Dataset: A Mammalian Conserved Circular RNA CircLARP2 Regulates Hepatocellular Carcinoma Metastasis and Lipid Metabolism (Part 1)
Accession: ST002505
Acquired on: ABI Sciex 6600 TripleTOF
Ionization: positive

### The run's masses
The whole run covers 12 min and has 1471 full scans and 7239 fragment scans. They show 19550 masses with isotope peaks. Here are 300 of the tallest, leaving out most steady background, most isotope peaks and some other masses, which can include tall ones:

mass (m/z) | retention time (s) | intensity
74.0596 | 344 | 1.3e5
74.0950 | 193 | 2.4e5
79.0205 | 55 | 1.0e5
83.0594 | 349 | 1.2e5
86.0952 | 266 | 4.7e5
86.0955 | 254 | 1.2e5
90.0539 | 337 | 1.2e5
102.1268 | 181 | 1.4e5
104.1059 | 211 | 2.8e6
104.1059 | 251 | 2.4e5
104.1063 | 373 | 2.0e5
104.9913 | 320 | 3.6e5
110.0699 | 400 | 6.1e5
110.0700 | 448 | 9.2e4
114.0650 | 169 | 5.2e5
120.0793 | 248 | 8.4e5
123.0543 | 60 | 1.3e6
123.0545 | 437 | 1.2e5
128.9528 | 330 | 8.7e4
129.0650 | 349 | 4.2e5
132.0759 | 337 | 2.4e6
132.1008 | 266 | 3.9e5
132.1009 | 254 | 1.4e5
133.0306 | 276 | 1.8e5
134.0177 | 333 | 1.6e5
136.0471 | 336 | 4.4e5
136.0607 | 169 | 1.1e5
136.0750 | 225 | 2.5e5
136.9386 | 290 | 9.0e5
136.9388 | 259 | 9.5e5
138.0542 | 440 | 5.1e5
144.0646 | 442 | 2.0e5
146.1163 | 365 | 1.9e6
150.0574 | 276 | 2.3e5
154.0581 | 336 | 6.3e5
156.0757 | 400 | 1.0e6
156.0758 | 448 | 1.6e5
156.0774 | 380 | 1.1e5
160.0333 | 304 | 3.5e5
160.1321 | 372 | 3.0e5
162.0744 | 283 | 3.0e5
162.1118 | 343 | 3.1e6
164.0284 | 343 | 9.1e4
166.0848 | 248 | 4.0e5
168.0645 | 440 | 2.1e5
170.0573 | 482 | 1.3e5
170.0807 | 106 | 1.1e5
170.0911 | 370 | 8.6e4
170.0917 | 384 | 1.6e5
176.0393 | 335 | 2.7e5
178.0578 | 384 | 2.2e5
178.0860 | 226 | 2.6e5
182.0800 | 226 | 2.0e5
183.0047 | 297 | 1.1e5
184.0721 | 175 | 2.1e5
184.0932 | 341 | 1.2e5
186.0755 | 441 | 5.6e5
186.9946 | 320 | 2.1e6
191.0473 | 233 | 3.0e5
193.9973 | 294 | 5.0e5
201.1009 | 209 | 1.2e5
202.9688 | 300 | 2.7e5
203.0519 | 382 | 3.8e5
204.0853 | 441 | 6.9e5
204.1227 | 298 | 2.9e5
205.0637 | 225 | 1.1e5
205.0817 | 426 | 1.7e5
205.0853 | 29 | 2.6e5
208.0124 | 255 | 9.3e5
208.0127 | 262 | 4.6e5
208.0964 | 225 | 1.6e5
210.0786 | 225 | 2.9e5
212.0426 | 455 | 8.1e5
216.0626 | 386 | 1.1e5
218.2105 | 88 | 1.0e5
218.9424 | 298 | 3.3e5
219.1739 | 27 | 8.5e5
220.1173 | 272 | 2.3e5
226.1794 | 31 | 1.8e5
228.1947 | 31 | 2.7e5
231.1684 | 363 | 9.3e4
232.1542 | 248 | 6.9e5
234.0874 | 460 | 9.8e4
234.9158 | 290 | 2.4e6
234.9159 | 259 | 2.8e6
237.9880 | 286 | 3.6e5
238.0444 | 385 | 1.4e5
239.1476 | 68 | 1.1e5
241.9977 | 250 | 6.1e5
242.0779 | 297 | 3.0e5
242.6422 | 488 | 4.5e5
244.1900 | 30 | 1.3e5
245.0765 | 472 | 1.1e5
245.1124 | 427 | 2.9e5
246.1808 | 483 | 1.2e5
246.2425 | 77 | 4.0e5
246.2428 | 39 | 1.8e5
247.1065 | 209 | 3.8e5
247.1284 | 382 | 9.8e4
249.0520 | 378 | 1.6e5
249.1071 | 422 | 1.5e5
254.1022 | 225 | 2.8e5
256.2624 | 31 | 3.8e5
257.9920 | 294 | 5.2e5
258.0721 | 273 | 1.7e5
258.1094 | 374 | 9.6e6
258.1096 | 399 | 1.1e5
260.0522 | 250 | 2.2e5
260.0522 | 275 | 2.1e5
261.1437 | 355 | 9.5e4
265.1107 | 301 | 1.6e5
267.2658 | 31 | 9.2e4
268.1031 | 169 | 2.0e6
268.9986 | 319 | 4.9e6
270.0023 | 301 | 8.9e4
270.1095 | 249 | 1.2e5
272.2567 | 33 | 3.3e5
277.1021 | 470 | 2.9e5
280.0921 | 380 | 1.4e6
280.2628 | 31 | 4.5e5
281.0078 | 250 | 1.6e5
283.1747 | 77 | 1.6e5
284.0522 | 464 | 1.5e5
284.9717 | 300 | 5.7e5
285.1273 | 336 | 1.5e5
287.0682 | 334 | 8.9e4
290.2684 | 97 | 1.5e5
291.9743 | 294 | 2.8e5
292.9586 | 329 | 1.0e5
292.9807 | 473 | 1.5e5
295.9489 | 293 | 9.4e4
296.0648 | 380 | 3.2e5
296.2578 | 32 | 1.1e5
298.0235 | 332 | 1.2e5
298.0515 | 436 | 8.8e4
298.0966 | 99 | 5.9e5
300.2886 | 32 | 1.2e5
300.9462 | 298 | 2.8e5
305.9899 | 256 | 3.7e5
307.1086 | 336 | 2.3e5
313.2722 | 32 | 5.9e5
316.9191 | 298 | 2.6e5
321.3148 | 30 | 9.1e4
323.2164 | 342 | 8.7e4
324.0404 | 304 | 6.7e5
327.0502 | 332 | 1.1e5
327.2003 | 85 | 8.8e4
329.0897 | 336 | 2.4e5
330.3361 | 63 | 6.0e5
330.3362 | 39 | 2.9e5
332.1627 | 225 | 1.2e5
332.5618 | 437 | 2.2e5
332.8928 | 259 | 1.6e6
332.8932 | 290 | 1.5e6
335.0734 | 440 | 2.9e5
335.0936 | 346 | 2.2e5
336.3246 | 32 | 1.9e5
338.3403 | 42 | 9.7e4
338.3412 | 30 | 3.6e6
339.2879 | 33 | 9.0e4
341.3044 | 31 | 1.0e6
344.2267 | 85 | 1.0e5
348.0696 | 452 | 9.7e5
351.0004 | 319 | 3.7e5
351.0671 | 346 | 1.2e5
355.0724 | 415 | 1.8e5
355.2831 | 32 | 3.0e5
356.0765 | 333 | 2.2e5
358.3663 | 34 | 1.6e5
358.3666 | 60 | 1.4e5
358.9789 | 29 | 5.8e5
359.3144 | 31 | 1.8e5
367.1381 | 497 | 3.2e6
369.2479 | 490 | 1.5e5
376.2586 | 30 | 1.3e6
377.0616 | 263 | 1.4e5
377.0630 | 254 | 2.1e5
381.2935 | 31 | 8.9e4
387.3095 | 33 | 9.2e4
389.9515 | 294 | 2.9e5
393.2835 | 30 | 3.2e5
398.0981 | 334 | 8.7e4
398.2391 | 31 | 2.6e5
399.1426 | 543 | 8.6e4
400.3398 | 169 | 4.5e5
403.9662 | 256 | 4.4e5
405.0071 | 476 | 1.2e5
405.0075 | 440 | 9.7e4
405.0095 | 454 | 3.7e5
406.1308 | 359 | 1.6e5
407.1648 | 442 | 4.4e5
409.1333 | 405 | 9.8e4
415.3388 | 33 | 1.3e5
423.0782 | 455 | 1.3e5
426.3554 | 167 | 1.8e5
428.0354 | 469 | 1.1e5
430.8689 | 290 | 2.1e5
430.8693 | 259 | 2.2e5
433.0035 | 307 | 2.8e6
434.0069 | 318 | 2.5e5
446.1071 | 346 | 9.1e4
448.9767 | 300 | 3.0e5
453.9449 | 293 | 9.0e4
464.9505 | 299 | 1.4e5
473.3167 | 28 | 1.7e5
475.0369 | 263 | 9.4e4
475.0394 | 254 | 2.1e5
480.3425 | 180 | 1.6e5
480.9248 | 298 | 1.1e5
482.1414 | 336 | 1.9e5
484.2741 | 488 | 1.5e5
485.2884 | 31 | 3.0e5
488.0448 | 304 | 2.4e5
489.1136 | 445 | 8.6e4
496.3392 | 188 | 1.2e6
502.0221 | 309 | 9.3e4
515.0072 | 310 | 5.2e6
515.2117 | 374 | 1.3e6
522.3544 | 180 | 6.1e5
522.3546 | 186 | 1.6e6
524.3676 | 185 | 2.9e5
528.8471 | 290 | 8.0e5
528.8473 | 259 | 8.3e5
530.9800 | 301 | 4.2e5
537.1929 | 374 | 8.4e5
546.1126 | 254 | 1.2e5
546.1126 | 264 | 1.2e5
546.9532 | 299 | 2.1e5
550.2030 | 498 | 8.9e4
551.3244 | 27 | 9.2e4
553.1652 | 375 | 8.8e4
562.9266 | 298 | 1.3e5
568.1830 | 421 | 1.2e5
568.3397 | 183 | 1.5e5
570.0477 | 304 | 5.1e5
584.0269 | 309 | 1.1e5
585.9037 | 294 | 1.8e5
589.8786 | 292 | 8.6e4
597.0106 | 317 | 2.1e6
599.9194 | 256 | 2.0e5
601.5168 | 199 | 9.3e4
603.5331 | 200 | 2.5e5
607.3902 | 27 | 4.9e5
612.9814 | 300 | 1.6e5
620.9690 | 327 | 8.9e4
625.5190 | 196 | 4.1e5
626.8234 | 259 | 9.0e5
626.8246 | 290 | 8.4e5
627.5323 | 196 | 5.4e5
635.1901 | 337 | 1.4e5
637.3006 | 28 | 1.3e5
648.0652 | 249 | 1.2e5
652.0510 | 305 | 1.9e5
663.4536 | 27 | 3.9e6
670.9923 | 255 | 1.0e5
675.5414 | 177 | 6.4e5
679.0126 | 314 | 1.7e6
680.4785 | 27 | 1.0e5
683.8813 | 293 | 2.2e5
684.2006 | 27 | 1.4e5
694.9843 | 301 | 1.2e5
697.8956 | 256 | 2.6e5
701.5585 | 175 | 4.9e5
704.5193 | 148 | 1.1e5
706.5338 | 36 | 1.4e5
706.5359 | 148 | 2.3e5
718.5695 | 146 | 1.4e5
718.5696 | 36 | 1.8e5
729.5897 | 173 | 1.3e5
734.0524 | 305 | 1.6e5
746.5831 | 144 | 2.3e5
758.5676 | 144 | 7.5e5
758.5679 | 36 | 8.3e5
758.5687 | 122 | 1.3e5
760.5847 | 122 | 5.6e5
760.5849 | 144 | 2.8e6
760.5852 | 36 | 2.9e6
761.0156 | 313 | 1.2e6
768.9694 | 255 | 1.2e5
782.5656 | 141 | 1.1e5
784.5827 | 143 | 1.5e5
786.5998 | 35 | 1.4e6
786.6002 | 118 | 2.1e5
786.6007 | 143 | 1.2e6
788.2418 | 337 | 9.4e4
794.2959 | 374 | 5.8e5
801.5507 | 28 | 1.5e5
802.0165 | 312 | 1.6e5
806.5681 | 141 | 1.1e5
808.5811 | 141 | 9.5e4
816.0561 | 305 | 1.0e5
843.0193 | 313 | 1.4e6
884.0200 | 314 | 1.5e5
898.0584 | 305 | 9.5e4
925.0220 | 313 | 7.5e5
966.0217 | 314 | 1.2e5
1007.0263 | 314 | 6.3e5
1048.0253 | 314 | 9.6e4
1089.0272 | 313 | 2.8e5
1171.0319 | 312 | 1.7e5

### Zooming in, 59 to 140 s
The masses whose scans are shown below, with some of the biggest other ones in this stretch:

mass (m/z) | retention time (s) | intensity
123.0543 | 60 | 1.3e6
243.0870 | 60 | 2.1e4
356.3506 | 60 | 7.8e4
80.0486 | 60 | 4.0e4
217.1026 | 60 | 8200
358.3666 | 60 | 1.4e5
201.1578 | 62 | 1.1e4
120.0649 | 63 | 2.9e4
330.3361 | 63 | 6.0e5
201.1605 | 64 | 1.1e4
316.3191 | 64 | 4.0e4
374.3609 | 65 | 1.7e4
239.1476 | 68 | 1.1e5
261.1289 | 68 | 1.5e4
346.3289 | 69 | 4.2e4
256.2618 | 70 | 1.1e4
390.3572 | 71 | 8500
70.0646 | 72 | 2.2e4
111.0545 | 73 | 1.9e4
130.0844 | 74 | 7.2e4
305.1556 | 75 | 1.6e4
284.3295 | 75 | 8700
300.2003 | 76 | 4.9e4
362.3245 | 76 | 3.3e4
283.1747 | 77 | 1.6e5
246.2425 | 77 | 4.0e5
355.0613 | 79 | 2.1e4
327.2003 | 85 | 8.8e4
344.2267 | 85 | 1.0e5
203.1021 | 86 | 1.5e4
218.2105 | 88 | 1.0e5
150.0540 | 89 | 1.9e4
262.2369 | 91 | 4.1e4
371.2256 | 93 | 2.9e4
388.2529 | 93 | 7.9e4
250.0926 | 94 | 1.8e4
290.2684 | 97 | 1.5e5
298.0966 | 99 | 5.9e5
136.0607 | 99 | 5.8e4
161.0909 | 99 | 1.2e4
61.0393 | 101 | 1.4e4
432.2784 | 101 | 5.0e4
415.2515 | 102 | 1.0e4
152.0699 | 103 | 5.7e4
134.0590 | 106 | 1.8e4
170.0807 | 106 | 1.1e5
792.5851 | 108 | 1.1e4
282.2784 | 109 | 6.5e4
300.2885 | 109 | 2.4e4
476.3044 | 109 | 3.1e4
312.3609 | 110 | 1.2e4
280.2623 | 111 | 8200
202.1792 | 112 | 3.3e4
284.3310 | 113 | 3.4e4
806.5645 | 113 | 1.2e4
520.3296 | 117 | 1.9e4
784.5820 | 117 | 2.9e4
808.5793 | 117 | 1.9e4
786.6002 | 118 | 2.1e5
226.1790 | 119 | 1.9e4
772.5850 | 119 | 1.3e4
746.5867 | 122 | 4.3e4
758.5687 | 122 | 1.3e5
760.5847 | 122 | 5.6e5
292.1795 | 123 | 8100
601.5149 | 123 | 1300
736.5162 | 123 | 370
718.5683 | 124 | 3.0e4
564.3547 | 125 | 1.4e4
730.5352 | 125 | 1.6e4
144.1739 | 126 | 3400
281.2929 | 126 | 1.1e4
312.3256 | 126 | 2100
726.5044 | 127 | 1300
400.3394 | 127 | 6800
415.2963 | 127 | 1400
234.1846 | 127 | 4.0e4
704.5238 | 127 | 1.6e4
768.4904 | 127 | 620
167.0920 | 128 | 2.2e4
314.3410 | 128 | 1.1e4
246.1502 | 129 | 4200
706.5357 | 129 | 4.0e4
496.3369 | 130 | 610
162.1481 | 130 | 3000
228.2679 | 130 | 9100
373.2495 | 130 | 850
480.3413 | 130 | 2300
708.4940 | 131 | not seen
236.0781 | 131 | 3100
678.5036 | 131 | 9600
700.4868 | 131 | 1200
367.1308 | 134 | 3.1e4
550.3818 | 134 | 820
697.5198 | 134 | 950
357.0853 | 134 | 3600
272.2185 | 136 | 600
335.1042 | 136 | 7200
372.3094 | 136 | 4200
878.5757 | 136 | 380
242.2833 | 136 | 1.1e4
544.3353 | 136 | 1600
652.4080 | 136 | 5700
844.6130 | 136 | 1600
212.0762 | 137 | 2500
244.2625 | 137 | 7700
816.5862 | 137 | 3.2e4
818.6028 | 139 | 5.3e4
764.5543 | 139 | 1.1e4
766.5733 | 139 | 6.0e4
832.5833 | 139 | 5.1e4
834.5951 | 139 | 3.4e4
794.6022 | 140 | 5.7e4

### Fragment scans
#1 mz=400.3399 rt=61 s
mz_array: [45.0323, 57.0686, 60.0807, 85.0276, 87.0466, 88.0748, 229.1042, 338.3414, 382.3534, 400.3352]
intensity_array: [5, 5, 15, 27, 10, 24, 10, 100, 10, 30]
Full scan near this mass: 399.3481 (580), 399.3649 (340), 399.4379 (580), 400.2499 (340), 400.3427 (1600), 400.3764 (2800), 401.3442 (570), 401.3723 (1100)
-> Ion formula C23H46NO4+; adduct and structure open. Confidence 1.00.
Peaks:
- 338.3414 C22H44NO+ loss of CH2O3
- 88.0748 C4H10NO+
- 85.0276 C4H5O2+
- 60.0807 C3H10N+
- 57.0686 C4H9+
- 45.0323 C2H5O+

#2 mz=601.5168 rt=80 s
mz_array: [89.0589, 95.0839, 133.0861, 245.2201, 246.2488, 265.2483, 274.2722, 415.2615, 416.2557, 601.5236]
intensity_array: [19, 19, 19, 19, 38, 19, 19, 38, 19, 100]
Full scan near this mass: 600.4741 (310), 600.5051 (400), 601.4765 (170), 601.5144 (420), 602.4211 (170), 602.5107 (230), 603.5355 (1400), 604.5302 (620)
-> Tentative composition C39H69O4+.

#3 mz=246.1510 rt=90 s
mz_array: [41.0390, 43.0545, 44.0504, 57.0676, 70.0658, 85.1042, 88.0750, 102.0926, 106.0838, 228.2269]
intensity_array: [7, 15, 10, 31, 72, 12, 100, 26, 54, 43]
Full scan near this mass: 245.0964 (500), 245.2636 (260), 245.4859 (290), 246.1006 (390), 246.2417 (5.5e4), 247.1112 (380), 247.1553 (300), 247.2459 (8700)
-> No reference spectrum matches. No formula scored well. Small ions: 102.0926 C5H12NO+, 88.0750 C4H10NO+, 70.0658 C4H8N+, 44.0504 C2H6N+, 43.0545 C3H7+, 41.0390 C3H5+. Often a marker: 70.0658 (proline immonium); isomers are possible. The spectrum may be mixed.

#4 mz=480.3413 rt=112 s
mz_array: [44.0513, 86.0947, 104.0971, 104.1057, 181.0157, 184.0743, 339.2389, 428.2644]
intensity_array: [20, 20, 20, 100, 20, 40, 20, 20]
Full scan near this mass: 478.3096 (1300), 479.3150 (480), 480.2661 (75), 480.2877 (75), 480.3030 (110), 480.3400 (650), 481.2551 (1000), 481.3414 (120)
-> Tentative composition C24H51NO6P+. A better scan would help confirm this. Confidence 0.72.
Peaks:
- 104.1057 C5H14NO+

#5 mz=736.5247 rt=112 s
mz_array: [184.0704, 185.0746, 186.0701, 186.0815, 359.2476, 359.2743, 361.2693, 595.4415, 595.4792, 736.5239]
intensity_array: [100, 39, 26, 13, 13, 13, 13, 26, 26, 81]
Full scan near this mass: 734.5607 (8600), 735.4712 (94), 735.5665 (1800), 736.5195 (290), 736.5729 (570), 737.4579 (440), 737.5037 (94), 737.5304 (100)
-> Tentative composition C42H75NO7P+. The spectrum may be mixed.

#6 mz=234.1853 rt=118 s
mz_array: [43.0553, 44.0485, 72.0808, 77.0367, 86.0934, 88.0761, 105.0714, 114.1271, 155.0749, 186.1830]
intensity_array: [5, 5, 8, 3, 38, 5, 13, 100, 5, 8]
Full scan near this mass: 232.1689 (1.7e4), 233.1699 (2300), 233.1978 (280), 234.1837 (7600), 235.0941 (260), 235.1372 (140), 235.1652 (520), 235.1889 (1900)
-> Tentative composition C15H24NO+. The call may need more than this one scan. Confidence 0.66.
Ranked candidates for C15H23NO [M+H]+:
- 5-methyl-N-(2-phenylethyl)hexanamide, CC(C)CCCC(=O)NCCc1ccccc1 (0.10)
- 4-methyl-N-(2-phenylethyl)hexanamide, CCC(C)CCC(=O)NCCc1ccccc1 (0.05)
- something else (0.85)
Peaks:
- 114.1271 C7H16N+
- 88.0761 C4H10NO+
- 72.0808 C4H10N+
- 44.0485 C2H6N+
- 43.0553 C3H7+

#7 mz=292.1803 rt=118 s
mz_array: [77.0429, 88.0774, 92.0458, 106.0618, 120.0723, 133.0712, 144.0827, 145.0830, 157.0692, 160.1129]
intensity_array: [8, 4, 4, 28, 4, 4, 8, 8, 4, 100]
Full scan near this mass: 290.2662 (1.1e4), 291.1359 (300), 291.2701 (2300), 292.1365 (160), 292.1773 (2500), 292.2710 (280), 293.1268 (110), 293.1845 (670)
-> Tentatively CN(N=CC1=[N+](C)c2ccccc2C1(C)C)c1ccccc1 (C19H22N3, [M]+). A better scan would help confirm this. Confidence 0.65.
Ranked candidates for C19H22N3 [M]+:
- CN(N=CC1=[N+](C)c2ccccc2C1(C)C)c1ccccc1 (0.65)
- something else (0.35)
Peaks:
- 160.1129 C11H14N+

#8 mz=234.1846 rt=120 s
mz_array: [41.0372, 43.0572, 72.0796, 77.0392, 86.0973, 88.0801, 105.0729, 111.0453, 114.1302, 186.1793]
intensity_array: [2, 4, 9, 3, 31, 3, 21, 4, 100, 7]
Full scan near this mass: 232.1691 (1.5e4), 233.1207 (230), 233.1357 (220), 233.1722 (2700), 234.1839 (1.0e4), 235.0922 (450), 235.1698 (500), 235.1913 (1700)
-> Tentative composition C15H24NO+. The call may need more than this one scan. Much of the strong signal is not assigned to this ion.

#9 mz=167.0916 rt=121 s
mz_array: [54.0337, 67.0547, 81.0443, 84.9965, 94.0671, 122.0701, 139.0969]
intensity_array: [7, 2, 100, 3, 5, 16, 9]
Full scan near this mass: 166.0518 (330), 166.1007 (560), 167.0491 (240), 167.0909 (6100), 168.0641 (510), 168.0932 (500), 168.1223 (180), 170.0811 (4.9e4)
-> Tentatively 4-amino-5-formamidomethyl-2-methylpyrimidine, Cc1ncc(CNC=O)c(N)n1 (C7H10N4O, [M+H]+). Confidence 0.65. Likely class: Diazines.
Ranked candidates for C7H10N4O [M+H]+:
- 4-amino-5-formamidomethyl-2-methylpyrimidine, Cc1ncc(CNC=O)c(N)n1 (0.65)
- something else (0.35)
Peaks:
- 139.0969 C6H11N4+ loss of CO
- 122.0701 C6H8N3+ loss of CH3NO
- 81.0443 C4H5N2+ loss of C3H6N2O
- 54.0337 C3H4N+

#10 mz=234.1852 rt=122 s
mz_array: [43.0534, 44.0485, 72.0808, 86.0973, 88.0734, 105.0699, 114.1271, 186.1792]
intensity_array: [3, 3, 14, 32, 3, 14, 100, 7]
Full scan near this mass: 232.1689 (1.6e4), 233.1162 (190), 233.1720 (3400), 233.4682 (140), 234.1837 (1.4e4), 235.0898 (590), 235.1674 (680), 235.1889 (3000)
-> Tentative composition C15H24NO+. The call may need more than this one scan. Confidence 0.63.
Ranked candidates for C15H23NO [M+H]+:
- 5-methyl-N-(2-phenylethyl)hexanamide, CC(C)CCCC(=O)NCCc1ccccc1 (0.09)
- 4-methyl-N-(2-phenylethyl)hexanamide, CCC(C)CCC(=O)NCCc1ccccc1 (0.04)
- something else (0.87)
Peaks:
- 114.1271 C7H16N+
- 105.0699 C8H9+
- 86.0973 C5H12N+
- 72.0808 C4H10N+

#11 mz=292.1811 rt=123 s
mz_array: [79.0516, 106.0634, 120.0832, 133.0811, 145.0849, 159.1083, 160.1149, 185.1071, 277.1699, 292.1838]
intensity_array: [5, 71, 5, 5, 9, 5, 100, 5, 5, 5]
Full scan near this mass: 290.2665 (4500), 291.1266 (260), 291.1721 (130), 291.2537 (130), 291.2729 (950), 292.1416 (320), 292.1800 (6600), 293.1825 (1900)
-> Tentative composition C19H22N3+. A better scan would help confirm this. Much of the strong signal is not assigned to this ion.

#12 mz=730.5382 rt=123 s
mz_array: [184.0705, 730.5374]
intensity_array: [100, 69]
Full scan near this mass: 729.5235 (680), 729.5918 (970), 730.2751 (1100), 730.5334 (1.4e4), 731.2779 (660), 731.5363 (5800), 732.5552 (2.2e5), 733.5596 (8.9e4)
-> Ion formula C40H77NO8P+; adduct and structure open. A better scan would help confirm this.

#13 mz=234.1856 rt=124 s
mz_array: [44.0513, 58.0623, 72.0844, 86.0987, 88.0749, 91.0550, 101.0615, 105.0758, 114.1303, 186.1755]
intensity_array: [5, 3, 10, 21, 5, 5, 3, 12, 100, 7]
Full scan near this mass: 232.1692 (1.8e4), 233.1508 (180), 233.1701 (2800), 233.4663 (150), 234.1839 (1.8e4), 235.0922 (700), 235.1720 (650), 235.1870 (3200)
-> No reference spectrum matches. No formula scored well. Small ions: 91.0550 C7H7+, 88.0749 C4H10NO+.

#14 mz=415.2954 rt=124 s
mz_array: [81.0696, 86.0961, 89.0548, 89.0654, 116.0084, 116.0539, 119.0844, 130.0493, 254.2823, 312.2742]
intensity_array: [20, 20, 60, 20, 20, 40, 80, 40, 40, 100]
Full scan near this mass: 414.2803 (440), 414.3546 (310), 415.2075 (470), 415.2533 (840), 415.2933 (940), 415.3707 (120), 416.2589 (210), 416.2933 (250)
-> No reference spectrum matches. No formula scored well. Small ions: 86.0961 C5H12N+, 81.0696 C6H9+. Often a marker: 86.0961 (leucine or isoleucine immonium); isomers are possible. The spectrum may be mixed.

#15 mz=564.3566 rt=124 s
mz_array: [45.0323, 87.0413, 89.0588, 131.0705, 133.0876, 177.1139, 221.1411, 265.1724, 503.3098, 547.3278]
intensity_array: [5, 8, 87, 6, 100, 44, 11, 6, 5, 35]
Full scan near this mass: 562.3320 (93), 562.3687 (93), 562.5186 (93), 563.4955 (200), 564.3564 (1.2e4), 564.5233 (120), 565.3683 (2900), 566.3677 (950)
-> Ion formula C24H54NO13+; adduct and structure open. Confidence 1.00. Likely class: Organooxygen compounds.
Peaks:
- 547.3278 C24H51O13+ loss of NH3
- 503.3098 C22H47O12+ loss of C2H7NO
- 131.0705 C6H11O3+
- 89.0588 C4H9O2+
- 45.0323 C2H5O+

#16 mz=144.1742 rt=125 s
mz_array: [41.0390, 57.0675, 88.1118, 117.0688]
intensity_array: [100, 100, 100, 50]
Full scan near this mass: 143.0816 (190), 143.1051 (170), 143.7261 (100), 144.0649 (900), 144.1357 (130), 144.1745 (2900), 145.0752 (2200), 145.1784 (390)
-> C9H22N+; most likely C9H21N as [M+H]+. No structure assigned. Confidence 0.86.
Peaks:
- 88.1118 C5H14N+ loss of C4H8
- 41.0390 C3H5+

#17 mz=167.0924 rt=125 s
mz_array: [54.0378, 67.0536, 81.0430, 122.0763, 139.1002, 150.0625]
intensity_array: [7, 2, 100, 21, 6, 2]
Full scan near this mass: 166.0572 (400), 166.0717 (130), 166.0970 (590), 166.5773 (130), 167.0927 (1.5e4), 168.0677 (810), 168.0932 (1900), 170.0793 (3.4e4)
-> Tentative composition C7H11N4O+. This ion alone may not settle the call. Much of the strong signal is not assigned to this ion.

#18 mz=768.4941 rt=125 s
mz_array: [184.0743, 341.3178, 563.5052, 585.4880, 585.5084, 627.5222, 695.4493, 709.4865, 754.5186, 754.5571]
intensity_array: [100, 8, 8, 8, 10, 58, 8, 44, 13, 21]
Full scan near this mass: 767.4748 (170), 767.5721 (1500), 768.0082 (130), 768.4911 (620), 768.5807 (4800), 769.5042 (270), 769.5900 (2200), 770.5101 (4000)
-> Tentative composition C40H76KNO8P+. This ion alone may not settle the call. The spectrum may be mixed.

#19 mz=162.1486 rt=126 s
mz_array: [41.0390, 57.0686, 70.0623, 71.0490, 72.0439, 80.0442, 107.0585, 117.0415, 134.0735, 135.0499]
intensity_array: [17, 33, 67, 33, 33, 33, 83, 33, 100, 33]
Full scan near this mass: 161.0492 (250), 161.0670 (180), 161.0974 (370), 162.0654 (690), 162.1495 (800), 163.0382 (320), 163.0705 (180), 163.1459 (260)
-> Tentative composition C8H20NO2+. Much of the strong signal is not assigned to this ion. The spectrum may be mixed.

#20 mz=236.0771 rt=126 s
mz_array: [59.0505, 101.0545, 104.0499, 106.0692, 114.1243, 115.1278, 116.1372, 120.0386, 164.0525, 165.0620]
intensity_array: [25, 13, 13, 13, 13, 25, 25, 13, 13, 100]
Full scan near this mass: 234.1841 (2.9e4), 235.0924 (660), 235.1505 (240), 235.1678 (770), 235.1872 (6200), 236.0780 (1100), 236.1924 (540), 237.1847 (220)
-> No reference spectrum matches. No formula scored well. Small ions: 59.0505 C3H7O+.

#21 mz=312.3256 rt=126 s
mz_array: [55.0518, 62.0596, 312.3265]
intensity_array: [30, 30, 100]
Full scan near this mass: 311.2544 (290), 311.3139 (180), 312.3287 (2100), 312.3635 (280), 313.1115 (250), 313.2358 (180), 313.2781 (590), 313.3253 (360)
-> C20H42NO+; most likely C20H41NO as [M+H]+. No structure assigned. A better scan would help confirm this. Confidence 0.80.
Ranked candidates for C20H41NO [M+H]+:
- 2-[[(Z)-octadec-9-enyl]amino]ethanol, CCCCCCCCC=CCCCCCCCCNCCO (0.42)
- something else (0.58)
Peaks:
- 312.3265 C20H42NO+ precursor
- 62.0596 C2H8NO+

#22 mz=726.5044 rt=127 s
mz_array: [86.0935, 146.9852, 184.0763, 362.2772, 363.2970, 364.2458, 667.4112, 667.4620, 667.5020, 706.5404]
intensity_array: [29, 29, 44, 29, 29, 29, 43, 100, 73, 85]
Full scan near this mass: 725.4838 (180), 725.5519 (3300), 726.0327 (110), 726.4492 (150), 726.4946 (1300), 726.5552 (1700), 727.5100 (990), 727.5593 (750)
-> Likely the lipid PC 32:4 (C40H72NO8P, [M+H]+). Confidence 0.71.
Peaks:
- 667.5020 C39H72O6P+ loss of CHNO2
- 364.2458 C21H34NO4+
- 184.0763 C12H10NO+
- 146.9852 C4H4O4P+

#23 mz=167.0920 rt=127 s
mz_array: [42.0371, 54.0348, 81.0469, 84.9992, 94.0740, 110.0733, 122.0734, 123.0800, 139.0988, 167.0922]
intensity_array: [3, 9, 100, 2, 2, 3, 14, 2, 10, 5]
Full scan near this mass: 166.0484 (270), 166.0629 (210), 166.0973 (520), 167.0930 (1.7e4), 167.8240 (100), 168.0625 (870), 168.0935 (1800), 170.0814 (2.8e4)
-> Ion formula C7H11N4O+; adduct and structure open. This ion alone may not settle the call. Much of the strong signal is not assigned to this ion.

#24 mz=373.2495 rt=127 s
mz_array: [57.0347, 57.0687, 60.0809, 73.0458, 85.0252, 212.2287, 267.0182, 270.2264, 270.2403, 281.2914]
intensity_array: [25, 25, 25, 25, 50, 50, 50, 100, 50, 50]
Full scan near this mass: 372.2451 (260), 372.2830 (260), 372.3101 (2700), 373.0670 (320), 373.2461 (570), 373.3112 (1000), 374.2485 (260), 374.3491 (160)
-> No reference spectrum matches. No formula scored well. Small ions: 60.0809 C3H10N+, 57.0687 C4H9+, 57.0347 C3H5O+. The spectrum may be mixed.

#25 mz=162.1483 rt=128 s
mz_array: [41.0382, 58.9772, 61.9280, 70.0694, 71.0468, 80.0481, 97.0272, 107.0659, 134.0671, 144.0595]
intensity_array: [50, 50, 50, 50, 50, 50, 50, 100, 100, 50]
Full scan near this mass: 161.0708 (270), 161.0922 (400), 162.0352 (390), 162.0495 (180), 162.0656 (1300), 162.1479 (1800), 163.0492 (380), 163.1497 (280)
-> Tentative composition C8H20NO2+. A better scan would help confirm this. Much of the strong signal is not assigned to this ion. The spectrum may be mixed.

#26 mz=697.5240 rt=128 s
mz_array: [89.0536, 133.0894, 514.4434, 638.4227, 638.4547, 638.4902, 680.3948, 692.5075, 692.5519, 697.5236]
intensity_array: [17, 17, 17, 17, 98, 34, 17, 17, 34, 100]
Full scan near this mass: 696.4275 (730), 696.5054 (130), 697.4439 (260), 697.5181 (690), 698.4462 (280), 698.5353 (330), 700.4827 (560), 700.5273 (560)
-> A weak lead: SM 32:1;O2, C37H75N2O6P, [M+Na]+. Confidence 0.59.
Peaks:
- 697.5236 C37H75N2NaO6P+ precursor
- 638.4547 C34H66NNaO6P+ loss of C3H9N

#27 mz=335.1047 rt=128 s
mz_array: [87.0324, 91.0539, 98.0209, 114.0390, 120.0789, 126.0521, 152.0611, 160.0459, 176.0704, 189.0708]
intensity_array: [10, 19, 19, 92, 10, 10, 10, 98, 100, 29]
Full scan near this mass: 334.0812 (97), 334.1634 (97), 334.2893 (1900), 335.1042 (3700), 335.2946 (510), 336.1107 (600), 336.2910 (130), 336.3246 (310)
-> Putatively Penicillin G (C16H18N2O4S, [M+H]+): CC1(C)SC2C(N=C(O)Cc3ccccc3)C(=O)N2C1C(=O)O.
Peaks:
- 189.0708 C15H9+
- 176.0704 C10H10NO2+
- 91.0539 C7H7+ benzyl/tropylium

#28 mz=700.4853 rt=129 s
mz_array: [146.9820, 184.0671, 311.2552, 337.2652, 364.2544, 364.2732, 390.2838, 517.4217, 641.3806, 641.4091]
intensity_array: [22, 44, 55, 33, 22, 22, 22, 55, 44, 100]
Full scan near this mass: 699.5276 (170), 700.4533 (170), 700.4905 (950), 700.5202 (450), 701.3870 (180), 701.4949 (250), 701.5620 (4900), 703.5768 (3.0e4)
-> Lipid PC 28:0 (C36H72NO8P, [M+Na]+); chains and positions are not fixed. This ion alone may not settle the call. Confidence 0.93.
Peaks:
- 641.4091 C33H63NaO8P+ loss of C3H9N
- 146.9820 C2H5NaO4P+

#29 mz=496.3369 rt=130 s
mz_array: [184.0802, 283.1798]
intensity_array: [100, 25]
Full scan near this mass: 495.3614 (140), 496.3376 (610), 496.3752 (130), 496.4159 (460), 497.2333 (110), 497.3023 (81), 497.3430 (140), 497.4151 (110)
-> Tentative composition C24H51NO7P+. A better scan would help confirm this.

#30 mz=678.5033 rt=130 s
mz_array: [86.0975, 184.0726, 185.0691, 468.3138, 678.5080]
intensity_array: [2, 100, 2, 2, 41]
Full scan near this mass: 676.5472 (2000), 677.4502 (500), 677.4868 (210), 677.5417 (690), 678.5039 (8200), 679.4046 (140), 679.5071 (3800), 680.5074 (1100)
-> Comes out with scan 28, and together they fit one molecule, C36H72NO8P, as [M+Na]+ there and [M+H]+ here. [M+H]+ of PC 28:0, C36H72NO8P (rule-based lipid annotation).
Peaks:
- 678.5080 C36H73NO8P+ precursor
- 184.0726 C5H15NO4P+

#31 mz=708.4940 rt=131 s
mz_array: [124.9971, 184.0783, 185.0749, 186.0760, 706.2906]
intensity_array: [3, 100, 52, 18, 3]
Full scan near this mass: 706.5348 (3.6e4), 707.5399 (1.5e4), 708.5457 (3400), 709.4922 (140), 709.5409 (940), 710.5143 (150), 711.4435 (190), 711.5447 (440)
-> Tentative composition C40H71NO7P+. This ion alone may not settle the call. Much of the strong signal is not assigned to this ion.

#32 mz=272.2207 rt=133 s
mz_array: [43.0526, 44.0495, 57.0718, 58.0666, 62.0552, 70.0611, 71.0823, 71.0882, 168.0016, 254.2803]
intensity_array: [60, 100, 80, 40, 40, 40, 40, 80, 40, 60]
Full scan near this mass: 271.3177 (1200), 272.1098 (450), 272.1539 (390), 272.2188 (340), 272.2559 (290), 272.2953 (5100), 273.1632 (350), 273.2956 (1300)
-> Tentative composition C15H30NO3+. Much of the strong signal is not assigned to this ion. The spectrum may be mixed.

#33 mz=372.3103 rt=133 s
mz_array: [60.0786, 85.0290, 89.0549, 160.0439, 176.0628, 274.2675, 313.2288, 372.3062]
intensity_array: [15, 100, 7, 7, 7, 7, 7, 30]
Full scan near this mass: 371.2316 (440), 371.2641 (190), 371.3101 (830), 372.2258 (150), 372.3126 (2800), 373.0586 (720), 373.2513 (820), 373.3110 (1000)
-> Ion formula C21H42NO4+; adduct and structure open. Confidence 0.98.
Peaks:
- 372.3062 C21H42NO4+ precursor
- 85.0290 C4H5O2+

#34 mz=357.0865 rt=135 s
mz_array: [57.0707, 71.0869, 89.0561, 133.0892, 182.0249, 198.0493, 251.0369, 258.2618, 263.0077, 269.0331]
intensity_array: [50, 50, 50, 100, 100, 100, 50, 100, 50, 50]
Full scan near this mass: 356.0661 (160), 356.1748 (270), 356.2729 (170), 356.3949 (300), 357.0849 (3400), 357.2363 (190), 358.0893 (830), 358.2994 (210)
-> Elutes with scan 27, and together they fit one molecule, C16H18N2O4S, as [M+H]+ there and [M+Na]+ here. [M+Na]+ of C16H18N2O4S; a weak lead is Penicillin G, CC1(C)SC2C(NC(=O)Cc3ccccc3)C(=O)N2C1C(=O)O or something close to it. Confidence 0.64.
Peaks:
- 269.0331 C12H10N2NaO2S+ loss of C4H8O2
- 263.0077 C9H8N2NaO4S+ loss of C7H10
- 251.0369 C12H11O4S+
- 57.0707 C4H9+

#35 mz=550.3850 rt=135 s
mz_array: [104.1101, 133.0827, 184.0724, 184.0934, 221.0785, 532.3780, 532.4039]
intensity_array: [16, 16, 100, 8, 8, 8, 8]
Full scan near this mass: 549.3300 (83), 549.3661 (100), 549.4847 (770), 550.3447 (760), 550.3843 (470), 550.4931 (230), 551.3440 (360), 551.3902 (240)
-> Likely the lipid LPC 20:1 (C28H56NO7P, [M+H]+). A better scan would help confirm this. Confidence 0.87. The spectrum may be mixed.
Peaks:
- 532.3780 C28H55NO6P+ loss of H2O
- 184.0724 C5H15NO4P+

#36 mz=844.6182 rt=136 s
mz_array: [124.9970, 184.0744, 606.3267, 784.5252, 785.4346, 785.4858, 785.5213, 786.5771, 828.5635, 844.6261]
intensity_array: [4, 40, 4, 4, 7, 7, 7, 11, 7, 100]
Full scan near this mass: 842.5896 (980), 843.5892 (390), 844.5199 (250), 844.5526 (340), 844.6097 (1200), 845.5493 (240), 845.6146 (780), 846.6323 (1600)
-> [M+H]+ of PC O-42:8, C50H86NO7P (rule-based lipid annotation).
Peaks:
- 844.6261 C50H87NO7P+ precursor
- 786.5771 C47H81NO6P+ loss of C3H6O

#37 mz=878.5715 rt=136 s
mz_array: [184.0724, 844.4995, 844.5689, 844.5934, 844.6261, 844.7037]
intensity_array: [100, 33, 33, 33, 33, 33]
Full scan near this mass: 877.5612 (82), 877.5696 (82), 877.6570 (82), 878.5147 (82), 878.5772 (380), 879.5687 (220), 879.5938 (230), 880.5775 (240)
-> phosphatidylcholine; PC 44:12; C52H80NO8P; [M+H]+.
Peaks:
- 184.0724 C5H15NO4P+

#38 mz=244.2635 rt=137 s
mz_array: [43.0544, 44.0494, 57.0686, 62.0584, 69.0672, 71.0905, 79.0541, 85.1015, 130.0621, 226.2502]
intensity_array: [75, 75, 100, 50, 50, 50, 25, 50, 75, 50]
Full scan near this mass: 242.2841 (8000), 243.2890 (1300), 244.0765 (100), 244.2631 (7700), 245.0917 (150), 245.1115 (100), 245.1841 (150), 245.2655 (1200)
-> Tentative composition C15H34NO+.

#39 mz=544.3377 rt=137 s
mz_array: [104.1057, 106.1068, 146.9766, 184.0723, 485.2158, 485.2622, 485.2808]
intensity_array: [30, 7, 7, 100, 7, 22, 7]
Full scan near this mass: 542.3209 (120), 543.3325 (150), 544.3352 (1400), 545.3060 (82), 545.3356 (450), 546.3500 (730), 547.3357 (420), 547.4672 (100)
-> Likely the lipid LPC 20:4 (C28H50NO7P, [M+H]+). Confidence 0.89.
Peaks:
- 485.2622 C25H42O7P+ loss of C3H9N
- 184.0723 C5H15NO4P+
- 104.1057 C5H14NO+

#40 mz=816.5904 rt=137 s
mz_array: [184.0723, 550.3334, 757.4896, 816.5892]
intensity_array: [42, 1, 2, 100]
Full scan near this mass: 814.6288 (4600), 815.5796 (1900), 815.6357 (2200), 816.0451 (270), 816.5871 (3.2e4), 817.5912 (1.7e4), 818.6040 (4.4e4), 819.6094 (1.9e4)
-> Tentative composition C46H84NNaO7P+. Confidence 0.57.

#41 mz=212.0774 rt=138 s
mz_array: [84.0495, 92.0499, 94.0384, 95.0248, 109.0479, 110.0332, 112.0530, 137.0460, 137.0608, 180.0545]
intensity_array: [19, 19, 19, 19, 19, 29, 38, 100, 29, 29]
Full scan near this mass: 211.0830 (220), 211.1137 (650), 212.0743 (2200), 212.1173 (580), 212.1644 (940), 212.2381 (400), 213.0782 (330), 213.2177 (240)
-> Tentative composition C7H10N5O3+. The call may need more than this one scan. Confidence 0.83.
Peaks:
- 137.0460 C5H5N4O+ loss of C2H5NO2
- 95.0248 C4H3N2O+

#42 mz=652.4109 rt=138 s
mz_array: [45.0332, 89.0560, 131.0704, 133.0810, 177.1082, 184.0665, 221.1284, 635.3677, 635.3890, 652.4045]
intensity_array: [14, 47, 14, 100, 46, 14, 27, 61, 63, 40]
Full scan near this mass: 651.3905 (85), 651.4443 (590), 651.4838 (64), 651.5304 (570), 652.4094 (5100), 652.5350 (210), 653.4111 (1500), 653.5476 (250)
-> Tentative composition C28H62NO15+. A better scan would help confirm this.

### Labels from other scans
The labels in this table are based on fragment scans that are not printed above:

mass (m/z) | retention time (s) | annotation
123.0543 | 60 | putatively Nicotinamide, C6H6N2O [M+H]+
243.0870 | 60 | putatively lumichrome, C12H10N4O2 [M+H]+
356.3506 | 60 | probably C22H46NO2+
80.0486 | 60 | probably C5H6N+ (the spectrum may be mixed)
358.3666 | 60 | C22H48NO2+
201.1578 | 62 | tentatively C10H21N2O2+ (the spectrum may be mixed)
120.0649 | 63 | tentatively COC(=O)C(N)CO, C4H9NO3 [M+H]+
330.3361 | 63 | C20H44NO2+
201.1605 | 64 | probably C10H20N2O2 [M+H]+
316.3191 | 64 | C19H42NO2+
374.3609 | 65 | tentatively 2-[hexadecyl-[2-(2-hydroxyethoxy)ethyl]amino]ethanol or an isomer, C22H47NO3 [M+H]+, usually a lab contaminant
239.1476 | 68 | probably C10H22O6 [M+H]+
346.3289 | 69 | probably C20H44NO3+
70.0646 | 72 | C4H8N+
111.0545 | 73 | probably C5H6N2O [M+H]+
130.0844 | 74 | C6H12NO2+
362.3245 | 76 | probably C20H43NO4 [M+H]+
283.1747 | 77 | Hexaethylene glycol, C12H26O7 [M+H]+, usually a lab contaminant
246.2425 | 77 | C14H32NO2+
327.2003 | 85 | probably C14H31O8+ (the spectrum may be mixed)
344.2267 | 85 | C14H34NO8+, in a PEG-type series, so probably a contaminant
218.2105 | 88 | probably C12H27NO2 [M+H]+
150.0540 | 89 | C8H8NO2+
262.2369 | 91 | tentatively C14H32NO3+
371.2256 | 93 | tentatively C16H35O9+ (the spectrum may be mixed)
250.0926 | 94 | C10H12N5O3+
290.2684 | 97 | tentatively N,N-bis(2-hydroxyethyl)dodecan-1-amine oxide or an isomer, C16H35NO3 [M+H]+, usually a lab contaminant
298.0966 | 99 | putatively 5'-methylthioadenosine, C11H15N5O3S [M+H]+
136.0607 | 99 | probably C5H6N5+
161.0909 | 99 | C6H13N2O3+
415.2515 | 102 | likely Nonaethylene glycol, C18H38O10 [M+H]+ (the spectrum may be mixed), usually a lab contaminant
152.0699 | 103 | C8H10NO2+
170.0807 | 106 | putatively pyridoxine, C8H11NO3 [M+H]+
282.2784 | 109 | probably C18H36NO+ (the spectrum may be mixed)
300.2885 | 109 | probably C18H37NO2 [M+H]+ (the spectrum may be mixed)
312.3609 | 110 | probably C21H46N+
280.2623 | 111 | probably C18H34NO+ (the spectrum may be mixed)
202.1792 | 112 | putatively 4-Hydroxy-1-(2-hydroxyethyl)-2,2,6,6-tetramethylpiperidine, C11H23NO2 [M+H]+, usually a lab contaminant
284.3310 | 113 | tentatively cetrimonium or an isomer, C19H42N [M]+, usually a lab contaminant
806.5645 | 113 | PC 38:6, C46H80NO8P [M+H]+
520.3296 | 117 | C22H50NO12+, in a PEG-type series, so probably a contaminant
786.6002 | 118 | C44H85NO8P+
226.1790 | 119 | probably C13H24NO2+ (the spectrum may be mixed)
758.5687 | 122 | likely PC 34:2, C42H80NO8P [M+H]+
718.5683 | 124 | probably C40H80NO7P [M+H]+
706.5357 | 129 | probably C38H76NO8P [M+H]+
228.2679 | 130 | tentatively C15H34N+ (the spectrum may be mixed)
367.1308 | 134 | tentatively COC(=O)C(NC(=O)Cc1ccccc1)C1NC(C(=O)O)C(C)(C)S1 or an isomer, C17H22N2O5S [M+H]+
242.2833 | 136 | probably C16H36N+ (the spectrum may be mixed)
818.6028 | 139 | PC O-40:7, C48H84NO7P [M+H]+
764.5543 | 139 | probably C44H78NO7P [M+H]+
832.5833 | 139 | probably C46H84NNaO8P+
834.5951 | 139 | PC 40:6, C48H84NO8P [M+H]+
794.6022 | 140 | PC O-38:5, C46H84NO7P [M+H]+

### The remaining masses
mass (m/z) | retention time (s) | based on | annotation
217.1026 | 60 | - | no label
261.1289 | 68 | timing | probably [M+Na]+ of the molecule that gives 239.1476 (C10H22O6)
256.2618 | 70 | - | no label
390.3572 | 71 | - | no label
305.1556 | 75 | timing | probably [M+Na]+ of the molecule that gives 283.1747 (Hexaethylene glycol), usually a lab contaminant
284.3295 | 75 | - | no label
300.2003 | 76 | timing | probably [M+NH4]+ of the molecule that gives 283.1747 (Hexaethylene glycol), usually a lab contaminant
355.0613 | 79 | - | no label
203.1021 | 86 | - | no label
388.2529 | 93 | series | likely a PEG-type polymer or detergent, in a series 44.026 Da apart in neutral mass
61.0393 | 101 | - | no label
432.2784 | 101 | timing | probably [M+NH4]+ of the molecule that gives 415.2515 (likely Nonaethylene glycol), usually a lab contaminant
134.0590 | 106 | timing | probably [M+H-2H2O]+ of the molecule that gives 170.0807 (putatively pyridoxine)
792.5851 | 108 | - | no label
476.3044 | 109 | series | likely a PEG-type polymer or detergent, in a series 44.026 Da apart in neutral mass
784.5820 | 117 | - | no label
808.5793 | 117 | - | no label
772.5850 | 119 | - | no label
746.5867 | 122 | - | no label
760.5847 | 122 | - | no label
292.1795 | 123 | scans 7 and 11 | tentatively CN(N=CC1=[N+](C)c2ccccc2C1(C)C)c1ccccc1, C19H22N3 [M]+
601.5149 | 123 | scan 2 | tentatively C39H69O4+
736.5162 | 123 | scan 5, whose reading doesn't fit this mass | no label
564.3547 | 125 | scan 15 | C24H54NO13+, in a PEG-type series, so probably a contaminant
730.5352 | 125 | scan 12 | probably C40H77NO8P+
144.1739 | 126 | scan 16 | probably C9H21N [M+H]+
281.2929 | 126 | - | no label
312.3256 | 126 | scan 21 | probably C20H41NO [M+H]+
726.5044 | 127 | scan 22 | likely PC 32:4, C40H72NO8P [M+H]+
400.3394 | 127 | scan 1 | C23H46NO4+
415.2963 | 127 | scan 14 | no label
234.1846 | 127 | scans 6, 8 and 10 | tentatively C15H24NO+
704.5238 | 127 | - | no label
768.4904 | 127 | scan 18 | tentatively C40H76KNO8P+ (the spectrum may be mixed)
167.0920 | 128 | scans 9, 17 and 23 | tentatively 4-amino-5-formamidomethyl-2-methylpyrimidine, C7H10N4O [M+H]+
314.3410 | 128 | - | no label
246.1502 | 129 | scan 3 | no label
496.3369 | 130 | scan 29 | tentatively C24H51NO7P+
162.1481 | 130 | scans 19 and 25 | tentatively C8H20NO2+ (the spectrum may be mixed)
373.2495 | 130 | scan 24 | no label
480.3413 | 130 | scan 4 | tentatively C24H51NO6P+
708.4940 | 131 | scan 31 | tentatively C40H71NO7P+ (the spectrum may be mixed) (not in the survey scan, so doubtful)
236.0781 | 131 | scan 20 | no label
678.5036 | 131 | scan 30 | PC 28:0, C36H72NO8P [M+H]+
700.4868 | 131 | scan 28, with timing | probably [M+Na]+ of the molecule that gives 678.5036 (PC 28:0)
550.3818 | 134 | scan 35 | likely LPC 20:1, C28H56NO7P [M+H]+ (the spectrum may be mixed)
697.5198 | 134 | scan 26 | tentatively SM 32:1;O2, C37H75N2O6P [M+Na]+
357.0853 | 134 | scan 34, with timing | probably [M+Na]+ of the molecule that gives 335.1042 (putatively Penicillin G)
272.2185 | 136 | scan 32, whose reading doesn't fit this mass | no label
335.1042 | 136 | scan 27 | putatively Penicillin G, C16H18N2O4S [M+H]+
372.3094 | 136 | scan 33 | C21H42NO4+
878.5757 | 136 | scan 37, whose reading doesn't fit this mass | no label
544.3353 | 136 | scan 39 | likely LPC 20:4, C28H50NO7P [M+H]+
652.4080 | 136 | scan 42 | tentatively C28H62NO15+
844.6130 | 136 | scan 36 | PC O-42:8, C50H86NO7P [M+H]+
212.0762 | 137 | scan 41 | tentatively C7H10N5O3+
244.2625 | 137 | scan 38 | tentatively C15H34NO+
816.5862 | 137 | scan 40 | tentatively C46H84NNaO7P+
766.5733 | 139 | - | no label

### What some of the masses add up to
- At 68 s, 2 masses probably come from one molecule, C10H22O6: 239.1476 [M+H]+ and 261.1289 [M+Na]+.
- At 77 s, 3 masses probably come from one molecule, Hexaethylene glycol (C12H26O7), usually a lab contaminant: 283.1747 [M+H]+, 305.1556 [M+Na]+ and 300.2003 [M+NH4]+.
- At 102 s, 2 masses probably come from one molecule, likely Nonaethylene glycol (C18H38O10), usually a lab contaminant: 415.2515 [M+H]+ and 432.2784 [M+NH4]+.
- At 106 s, 2 masses probably come from one molecule, putatively pyridoxine (C8H11NO3): 170.0807 [M+H]+ and 134.0590 [M+H-2H2O]+.
- At 131 s, 2 masses probably come from one molecule, PC 28:0 (C36H72NO8P): 678.5036 [M+H]+ and 700.4868 [M+Na]+.
- At 136 s, 2 masses probably come from one molecule, putatively Penicillin G (C16H18N2O4S): 335.1042 [M+H]+ and 357.0853 [M+Na]+.